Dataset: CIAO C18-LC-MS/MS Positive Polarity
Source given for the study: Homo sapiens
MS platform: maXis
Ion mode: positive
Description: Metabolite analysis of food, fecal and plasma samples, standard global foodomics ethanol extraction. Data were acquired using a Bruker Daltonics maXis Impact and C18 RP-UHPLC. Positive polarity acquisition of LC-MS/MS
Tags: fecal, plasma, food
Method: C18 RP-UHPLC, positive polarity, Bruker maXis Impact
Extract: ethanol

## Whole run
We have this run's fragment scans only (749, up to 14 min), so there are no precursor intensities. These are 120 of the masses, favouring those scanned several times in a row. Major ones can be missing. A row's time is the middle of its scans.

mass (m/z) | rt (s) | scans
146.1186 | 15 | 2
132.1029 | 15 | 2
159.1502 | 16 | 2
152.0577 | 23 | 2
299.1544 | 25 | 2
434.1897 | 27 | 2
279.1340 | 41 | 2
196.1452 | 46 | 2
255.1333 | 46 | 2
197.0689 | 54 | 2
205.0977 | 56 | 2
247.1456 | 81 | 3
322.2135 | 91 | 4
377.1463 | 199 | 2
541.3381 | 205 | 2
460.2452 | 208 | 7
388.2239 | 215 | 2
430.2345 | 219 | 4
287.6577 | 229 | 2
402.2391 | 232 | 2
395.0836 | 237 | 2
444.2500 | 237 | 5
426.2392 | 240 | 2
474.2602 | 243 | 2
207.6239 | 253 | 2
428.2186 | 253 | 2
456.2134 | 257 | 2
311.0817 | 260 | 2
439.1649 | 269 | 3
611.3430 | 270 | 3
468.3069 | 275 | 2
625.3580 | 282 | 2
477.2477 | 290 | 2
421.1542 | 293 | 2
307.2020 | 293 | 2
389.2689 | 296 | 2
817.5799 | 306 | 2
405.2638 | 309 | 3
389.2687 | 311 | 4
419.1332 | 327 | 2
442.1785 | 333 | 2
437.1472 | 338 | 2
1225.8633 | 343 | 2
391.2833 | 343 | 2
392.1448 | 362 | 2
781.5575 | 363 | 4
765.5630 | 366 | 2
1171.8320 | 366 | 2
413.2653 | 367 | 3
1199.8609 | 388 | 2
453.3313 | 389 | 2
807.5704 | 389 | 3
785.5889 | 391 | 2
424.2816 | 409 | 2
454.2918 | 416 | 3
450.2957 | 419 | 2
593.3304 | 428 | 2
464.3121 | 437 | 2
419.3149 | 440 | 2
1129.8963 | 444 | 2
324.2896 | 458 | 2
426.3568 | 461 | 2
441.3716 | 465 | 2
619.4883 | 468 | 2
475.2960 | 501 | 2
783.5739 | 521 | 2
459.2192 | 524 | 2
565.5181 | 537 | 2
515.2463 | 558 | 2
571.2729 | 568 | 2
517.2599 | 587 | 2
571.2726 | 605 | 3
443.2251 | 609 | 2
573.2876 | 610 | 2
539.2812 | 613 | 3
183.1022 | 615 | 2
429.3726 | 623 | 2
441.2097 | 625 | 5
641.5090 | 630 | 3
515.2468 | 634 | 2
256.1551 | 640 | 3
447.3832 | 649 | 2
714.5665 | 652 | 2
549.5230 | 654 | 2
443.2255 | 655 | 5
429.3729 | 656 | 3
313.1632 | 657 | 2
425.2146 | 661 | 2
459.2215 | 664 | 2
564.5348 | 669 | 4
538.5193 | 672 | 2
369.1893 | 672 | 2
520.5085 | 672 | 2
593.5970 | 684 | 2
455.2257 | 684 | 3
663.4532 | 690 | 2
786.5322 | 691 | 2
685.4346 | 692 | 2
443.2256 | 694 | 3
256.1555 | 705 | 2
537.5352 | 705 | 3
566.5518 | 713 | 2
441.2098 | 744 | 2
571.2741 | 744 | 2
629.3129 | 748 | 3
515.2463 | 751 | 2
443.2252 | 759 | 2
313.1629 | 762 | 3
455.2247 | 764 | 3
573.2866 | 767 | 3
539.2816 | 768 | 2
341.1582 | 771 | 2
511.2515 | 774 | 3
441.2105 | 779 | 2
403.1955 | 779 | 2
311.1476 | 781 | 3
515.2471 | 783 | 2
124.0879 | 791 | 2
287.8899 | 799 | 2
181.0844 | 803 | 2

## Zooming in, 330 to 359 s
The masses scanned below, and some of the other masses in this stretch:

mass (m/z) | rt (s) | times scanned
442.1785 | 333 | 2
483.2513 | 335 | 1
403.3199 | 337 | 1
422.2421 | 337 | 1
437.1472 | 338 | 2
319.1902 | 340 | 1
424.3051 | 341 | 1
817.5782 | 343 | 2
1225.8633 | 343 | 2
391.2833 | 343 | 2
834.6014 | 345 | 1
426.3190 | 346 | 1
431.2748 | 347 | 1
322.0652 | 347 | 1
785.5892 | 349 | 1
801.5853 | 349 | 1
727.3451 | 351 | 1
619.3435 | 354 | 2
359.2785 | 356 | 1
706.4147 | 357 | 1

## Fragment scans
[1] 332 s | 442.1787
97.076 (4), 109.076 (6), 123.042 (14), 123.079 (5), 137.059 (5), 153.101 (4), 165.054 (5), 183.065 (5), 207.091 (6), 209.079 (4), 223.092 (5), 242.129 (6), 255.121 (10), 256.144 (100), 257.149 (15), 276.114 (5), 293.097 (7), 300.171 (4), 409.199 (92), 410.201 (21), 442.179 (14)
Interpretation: Ranked ion formulas (unconfirmed): C23H28N3O4S+, score 0.40. Small ions: 109.076 C6H9N2+.

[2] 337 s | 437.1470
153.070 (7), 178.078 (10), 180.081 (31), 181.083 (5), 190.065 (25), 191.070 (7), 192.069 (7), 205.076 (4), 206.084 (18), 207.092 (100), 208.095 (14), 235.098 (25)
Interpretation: [M+H]+, C22H21ClN6O2, CCCCc1nc(Cl)c(C(=O)O)n1Cc1ccc(-c2ccccc2-c2nn[nH]n2)cc1, Losartan carboxylic acid [level 2]. Compound class: Benzenoids / Benzene and substituted derivatives.
Peaks:
  153.070 C12H9+
  180.081 C13H10N+
  190.065 C14H8N+

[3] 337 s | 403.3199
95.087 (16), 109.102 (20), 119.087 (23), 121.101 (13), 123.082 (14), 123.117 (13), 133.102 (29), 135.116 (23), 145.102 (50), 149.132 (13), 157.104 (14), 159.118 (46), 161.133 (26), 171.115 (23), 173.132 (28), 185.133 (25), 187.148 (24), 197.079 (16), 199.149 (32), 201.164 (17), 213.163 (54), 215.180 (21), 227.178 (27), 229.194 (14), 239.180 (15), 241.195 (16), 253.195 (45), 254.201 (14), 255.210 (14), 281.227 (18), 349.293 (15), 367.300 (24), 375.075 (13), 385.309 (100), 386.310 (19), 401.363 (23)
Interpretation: Composition C26H43O3+; not identified further. Class: Steroids and steroid derivatives.
Peaks:
  95.087 C7H11+
  109.102 C8H13+
  119.087 C9H11+
  121.101 C9H13+
  123.117 C9H15+
  133.102 C10H13+
  135.116 C10H15+
  145.102 C11H13+
  149.132 C11H17+
  159.118 C12H15+
  161.133 C12H17+
  173.132 C13H17+
  185.133 C14H17+
  187.148 C14H19+
  199.149 C15H19+
  201.164 C15H21+
  213.163 C16H21+
  215.180 C16H23+
  229.194 C17H25+
  241.195 C18H25+
  255.210 C19H27+
  349.293 C26H37+
  367.300 C26H39O+
  385.309 C26H41O2+

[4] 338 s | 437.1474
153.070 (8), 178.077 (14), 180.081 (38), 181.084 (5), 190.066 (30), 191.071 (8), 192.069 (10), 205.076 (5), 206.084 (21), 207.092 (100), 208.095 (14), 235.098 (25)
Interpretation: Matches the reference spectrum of Losartan carboxylic acid. Formula C22H21ClN6O2, ion [M+H]+, structure CCCCc1nc(Cl)c(C(=O)O)n1Cc1ccc(-c2ccccc2-c2nn[nH]n2)cc1.
Peaks:
  153.070 C12H9+
  180.081 C13H10N+
  190.066 C14H8N+

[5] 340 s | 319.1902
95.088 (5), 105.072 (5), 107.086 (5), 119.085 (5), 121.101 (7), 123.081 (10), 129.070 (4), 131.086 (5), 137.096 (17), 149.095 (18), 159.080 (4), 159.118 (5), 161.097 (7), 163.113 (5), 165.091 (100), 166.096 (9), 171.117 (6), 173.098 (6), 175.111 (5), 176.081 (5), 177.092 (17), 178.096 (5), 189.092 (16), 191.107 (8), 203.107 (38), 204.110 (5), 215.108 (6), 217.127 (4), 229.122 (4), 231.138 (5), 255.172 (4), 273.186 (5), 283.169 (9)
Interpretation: Likely formula C19H26O4 ([M+H]+, ion C19H27O4+).
Peaks:
  107.086 C8H11+
  119.085 C9H11+
  121.101 C9H13+
  129.070 C10H9+
  131.086 C10H11+
  137.096 C9H13O+
  149.095 C10H13O+
  159.080 C11H11O+
  159.118 C12H15+
  161.097 C11H13O+
  163.113 C11H15O+
  165.091 C10H13O2+
  171.117 C13H15+
  173.098 C12H13O+
  175.111 C12H15O+
  177.092 C11H13O2+
  189.092 C12H13O2+
  191.107 C12H15O2+
  203.107 C13H15O2+
  215.108 C14H15O2+
  229.122 C15H17O2+
  231.138 C15H19O2+
  273.186 C18H25O2+
  283.169 C19H23O2+

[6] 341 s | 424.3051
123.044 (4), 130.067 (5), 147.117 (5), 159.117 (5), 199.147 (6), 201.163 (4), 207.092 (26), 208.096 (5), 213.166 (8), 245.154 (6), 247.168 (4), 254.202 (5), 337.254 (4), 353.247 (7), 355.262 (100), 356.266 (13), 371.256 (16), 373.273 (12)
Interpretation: Best ion formula, uncertain: C24H42NO5+.

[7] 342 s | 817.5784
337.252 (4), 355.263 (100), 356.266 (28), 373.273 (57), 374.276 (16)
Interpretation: Best ion formula, uncertain: C48H81O10+.
Peaks:
  337.252 C24H33O+
  355.263 C24H35O2+
  373.273 C24H37O3+

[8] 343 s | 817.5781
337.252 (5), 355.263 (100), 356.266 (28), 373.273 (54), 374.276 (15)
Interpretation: Best ion formula, uncertain: C48H81O10+.
Peaks:
  337.252 C24H33O+
  355.263 C24H35O2+
  373.273 C24H37O3+

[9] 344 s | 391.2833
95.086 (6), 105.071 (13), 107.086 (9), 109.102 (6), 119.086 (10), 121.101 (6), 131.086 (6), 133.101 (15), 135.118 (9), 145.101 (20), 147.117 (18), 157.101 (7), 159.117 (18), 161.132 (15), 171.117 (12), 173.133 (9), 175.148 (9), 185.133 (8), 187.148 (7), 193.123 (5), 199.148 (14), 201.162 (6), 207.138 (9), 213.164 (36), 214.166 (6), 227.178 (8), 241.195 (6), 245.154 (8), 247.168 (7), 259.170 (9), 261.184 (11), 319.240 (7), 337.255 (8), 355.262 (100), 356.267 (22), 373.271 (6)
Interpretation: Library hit: cholic acid; C24H40O5; [M+H-H2O]+; CC(CCC(=O)O)C1CCC2C3C(O)CC4CC(O)CCC4(C)C3CC(O)C12C. Could also be CC(CCC(=O)O)C1CCC2(O)C3C(O)CC4CC(O)CCC4(C)C3CCC12C. Compound class: Lipids and lipid-like molecules / Steroids and steroid derivatives.
Peaks:
  95.086 C7H11+
  105.071 C8H9+
  107.086 C8H11+
  109.102 C8H13+
  119.086 C9H11+
  121.101 C9H13+
  131.086 C10H11+
  133.101 C10H13+
  135.118 C10H15+
  145.101 C11H13+
  147.117 C11H15+
  157.101 C12H13+
  159.117 C12H15+
  161.132 C12H17+
  171.117 C13H15+
  173.133 C13H17+
  175.148 C13H19+
  185.133 C14H17+
  187.148 C14H19+
  193.123 C12H17O2+
  199.148 C15H19+
  207.138 C13H19O2+
  213.164 C16H21+
  227.178 C17H23+
  241.195 C18H25+
  245.154 C16H21O2+
  259.170 C17H23O2+
  261.184 C17H25O2+
  337.255 C24H33O+
  355.262 C24H35O2+

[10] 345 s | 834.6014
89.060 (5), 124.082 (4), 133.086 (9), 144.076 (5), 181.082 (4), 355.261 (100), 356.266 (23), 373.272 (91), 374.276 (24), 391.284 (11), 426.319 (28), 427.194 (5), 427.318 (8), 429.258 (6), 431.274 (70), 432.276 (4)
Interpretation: Elutes with scan 9, and together they fit one molecule, C24H40O5, as [M+H-H2O]+ there and [2M+NH4]+ here. That would make the ion C48H84NO10+.

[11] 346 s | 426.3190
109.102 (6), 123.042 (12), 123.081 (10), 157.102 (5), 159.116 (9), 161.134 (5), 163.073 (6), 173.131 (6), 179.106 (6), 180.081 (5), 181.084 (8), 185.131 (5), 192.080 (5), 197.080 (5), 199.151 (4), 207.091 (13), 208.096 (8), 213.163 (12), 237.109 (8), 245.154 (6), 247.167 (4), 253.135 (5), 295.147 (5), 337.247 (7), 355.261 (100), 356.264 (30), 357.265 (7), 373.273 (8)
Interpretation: Likely formula C24H40O5 ([M+NH4]+, ion C24H44NO5+). Class: Steroids and steroid derivatives.
Peaks:
  109.102 C8H13+
  157.102 C12H13+
  159.116 C12H15+
  161.134 C12H17+
  179.106 C11H15O2+
  180.081 C13H10N+
  197.080 C10H13O4+
  199.151 C15H19+
  208.096 C11H14NO3+
  213.163 C16H21+
  355.261 C24H35O2+
  373.273 C24H37O3+
Ranked candidates for C24H40O5 [M+NH4]+:
  Muricholic acid, CC(CCC(=O)O)C1CCC2C3C(O)C(O)C4CC(O)CCC4(C)C3CCC12C 0.22
  cholic acid, CC(CCC(=O)O)C1CCC2C3C(O)CC4CC(O)CCC4(C)C3CC(O)C12C 0.09
  none of these 0.69

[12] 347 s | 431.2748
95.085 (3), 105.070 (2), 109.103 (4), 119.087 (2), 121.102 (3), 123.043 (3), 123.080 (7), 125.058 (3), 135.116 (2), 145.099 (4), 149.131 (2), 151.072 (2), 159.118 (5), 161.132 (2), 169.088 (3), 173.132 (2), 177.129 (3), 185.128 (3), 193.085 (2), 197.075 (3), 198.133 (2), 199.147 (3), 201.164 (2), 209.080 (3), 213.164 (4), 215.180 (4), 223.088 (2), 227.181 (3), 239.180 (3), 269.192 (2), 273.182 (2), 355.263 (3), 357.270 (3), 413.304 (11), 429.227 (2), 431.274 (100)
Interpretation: Comes out with scan 11, and the two masses fit one molecule, C24H40O5, as [M+NH4]+ there and [M+Na]+ here. Going by this scan only: Small ions: 159.118 C12H15+, 121.102 C9H13+, 109.103 C8H13+, 105.070 C8H9+.

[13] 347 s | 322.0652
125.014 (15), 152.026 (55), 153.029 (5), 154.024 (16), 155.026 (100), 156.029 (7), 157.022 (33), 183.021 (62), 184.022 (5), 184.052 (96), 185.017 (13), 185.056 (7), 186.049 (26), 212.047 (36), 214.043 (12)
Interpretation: Clopidogrel, C16H16ClNO2S, [M+H]+, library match (level 2). SMILES COC(=O)C(c1ccccc1Cl)N1CCc2sccc2C1. (Organic acids and derivatives / Carboxylic acids and derivatives).
Peaks:
  125.014 C7H6Cl+ chlorobenzyl
  152.026 C8H7ClN+
  155.026 C8H8ClO+
  183.021 C9H8ClO2+ (*C(C(=O)OC)c1ccccc1Cl)
  184.052 C9H11ClNO+
  185.017 C12H6Cl+
  212.047 C10H11ClNO2+
  214.043 C13H9ClN+

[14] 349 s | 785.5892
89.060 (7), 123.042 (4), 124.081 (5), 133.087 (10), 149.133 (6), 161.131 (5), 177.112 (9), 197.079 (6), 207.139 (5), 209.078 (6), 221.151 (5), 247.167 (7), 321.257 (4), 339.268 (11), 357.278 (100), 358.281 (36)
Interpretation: Composition C48H81O8+; not identified further.
Peaks:
  149.133 C11H17+
  207.139 C13H19O2+
  321.257 C24H33+
  339.268 C24H35O+
  357.278 C24H37O2+

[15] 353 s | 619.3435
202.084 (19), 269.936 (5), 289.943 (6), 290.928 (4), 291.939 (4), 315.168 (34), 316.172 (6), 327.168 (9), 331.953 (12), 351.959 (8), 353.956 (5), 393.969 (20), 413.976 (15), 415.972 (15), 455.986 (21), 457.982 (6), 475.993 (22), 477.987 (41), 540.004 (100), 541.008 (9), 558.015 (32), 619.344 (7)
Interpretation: Best ion formula, uncertain: C33H48N4NaO6+. A better scan would help confirm this. Much of the strong signal is not assigned to this ion.

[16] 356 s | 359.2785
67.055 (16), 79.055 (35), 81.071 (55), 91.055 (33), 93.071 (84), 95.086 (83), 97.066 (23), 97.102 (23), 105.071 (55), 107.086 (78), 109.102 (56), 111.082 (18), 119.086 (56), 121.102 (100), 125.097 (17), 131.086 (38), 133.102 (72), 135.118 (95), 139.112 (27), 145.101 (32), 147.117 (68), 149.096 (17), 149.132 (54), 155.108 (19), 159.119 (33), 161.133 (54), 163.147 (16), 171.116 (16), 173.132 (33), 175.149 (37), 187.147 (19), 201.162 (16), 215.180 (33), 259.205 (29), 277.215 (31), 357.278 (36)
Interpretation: Likely formula C20H38O5 ([M+H]+, ion C20H39O5+).
Peaks:
  67.055 C5H7+
  79.055 C6H7+
  81.071 C6H9+
  91.055 C7H7+
  93.071 C7H9+
  95.086 C7H11+
  97.066 C6H9O+
  97.102 C7H13+
  105.071 C8H9+
  107.086 C8H11+
  109.102 C8H13+
  111.082 C7H11O+
  119.086 C9H11+
  121.102 C9H13+
  125.097 C8H13O+
  131.086 C10H11+
  133.102 C10H13+
  135.118 C10H15+
  139.112 C9H15O+
  145.101 C11H13+
  147.117 C11H15+
  149.096 C10H13O+
  149.132 C11H17+
  155.108 C9H15O2+
  159.119 C12H15+
  161.133 C12H17+
  173.132 C13H17+
  175.149 C13H19+
  187.147 C14H19+
  259.205 C18H27O+
  277.215 C18H29O2+

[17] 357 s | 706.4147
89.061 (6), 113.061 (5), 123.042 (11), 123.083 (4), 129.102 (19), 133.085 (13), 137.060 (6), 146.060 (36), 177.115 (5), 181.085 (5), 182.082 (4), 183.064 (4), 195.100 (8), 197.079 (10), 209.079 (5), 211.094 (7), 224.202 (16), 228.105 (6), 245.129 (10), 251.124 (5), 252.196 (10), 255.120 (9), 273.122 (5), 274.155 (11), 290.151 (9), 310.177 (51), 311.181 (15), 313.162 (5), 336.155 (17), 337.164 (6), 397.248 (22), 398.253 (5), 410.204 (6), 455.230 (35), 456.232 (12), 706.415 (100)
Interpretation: Small ions: 89.061 C4H9O2+.

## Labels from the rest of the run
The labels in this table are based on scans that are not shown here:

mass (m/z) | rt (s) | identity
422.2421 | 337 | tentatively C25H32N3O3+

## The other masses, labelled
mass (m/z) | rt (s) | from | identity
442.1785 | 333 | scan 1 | unknown
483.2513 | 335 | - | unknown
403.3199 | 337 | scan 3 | C26H43O3+
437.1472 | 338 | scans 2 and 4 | putatively Losartan carboxylic acid, C22H21ClN6O2 [M+H]+
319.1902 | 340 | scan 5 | probably C19H26O4 [M+H]+
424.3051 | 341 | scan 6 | tentatively C24H42NO5+
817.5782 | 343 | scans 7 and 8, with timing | probably [2M+H]+ of the molecule that gives 391.2833 (putatively cholic acid or an isomer)
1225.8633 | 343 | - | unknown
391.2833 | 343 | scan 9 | putatively cholic acid or an isomer, C24H40O5 [M+H-H2O]+
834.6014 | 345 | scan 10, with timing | probably [2M+NH4]+ of the molecule that gives 391.2833 (putatively cholic acid or an isomer)
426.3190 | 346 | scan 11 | probably C24H40O5 [M+NH4]+
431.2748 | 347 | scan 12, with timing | probably [M+Na]+ of the molecule that gives 426.3190 (C24H40O5)
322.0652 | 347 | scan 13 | putatively Clopidogrel, C16H16ClNO2S [M+H]+
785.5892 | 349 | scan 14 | C48H81O8+
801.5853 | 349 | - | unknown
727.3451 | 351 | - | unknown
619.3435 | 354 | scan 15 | tentatively C33H48N4NaO6+ (the spectrum may be mixed)
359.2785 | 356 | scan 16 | probably C20H38O5 [M+H]+
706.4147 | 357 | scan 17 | unknown

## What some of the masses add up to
- At 343 s, 3 masses probably come from one molecule, putatively cholic acid or an isomer (C24H40O5): 391.2833 [M+H-H2O]+, 817.5782 [2M+H]+ and 834.6014 [2M+NH4]+.
- At 346 s, 2 masses probably come from one molecule, C24H40O5: 426.3190 [M+NH4]+ and 431.2748 [M+Na]+.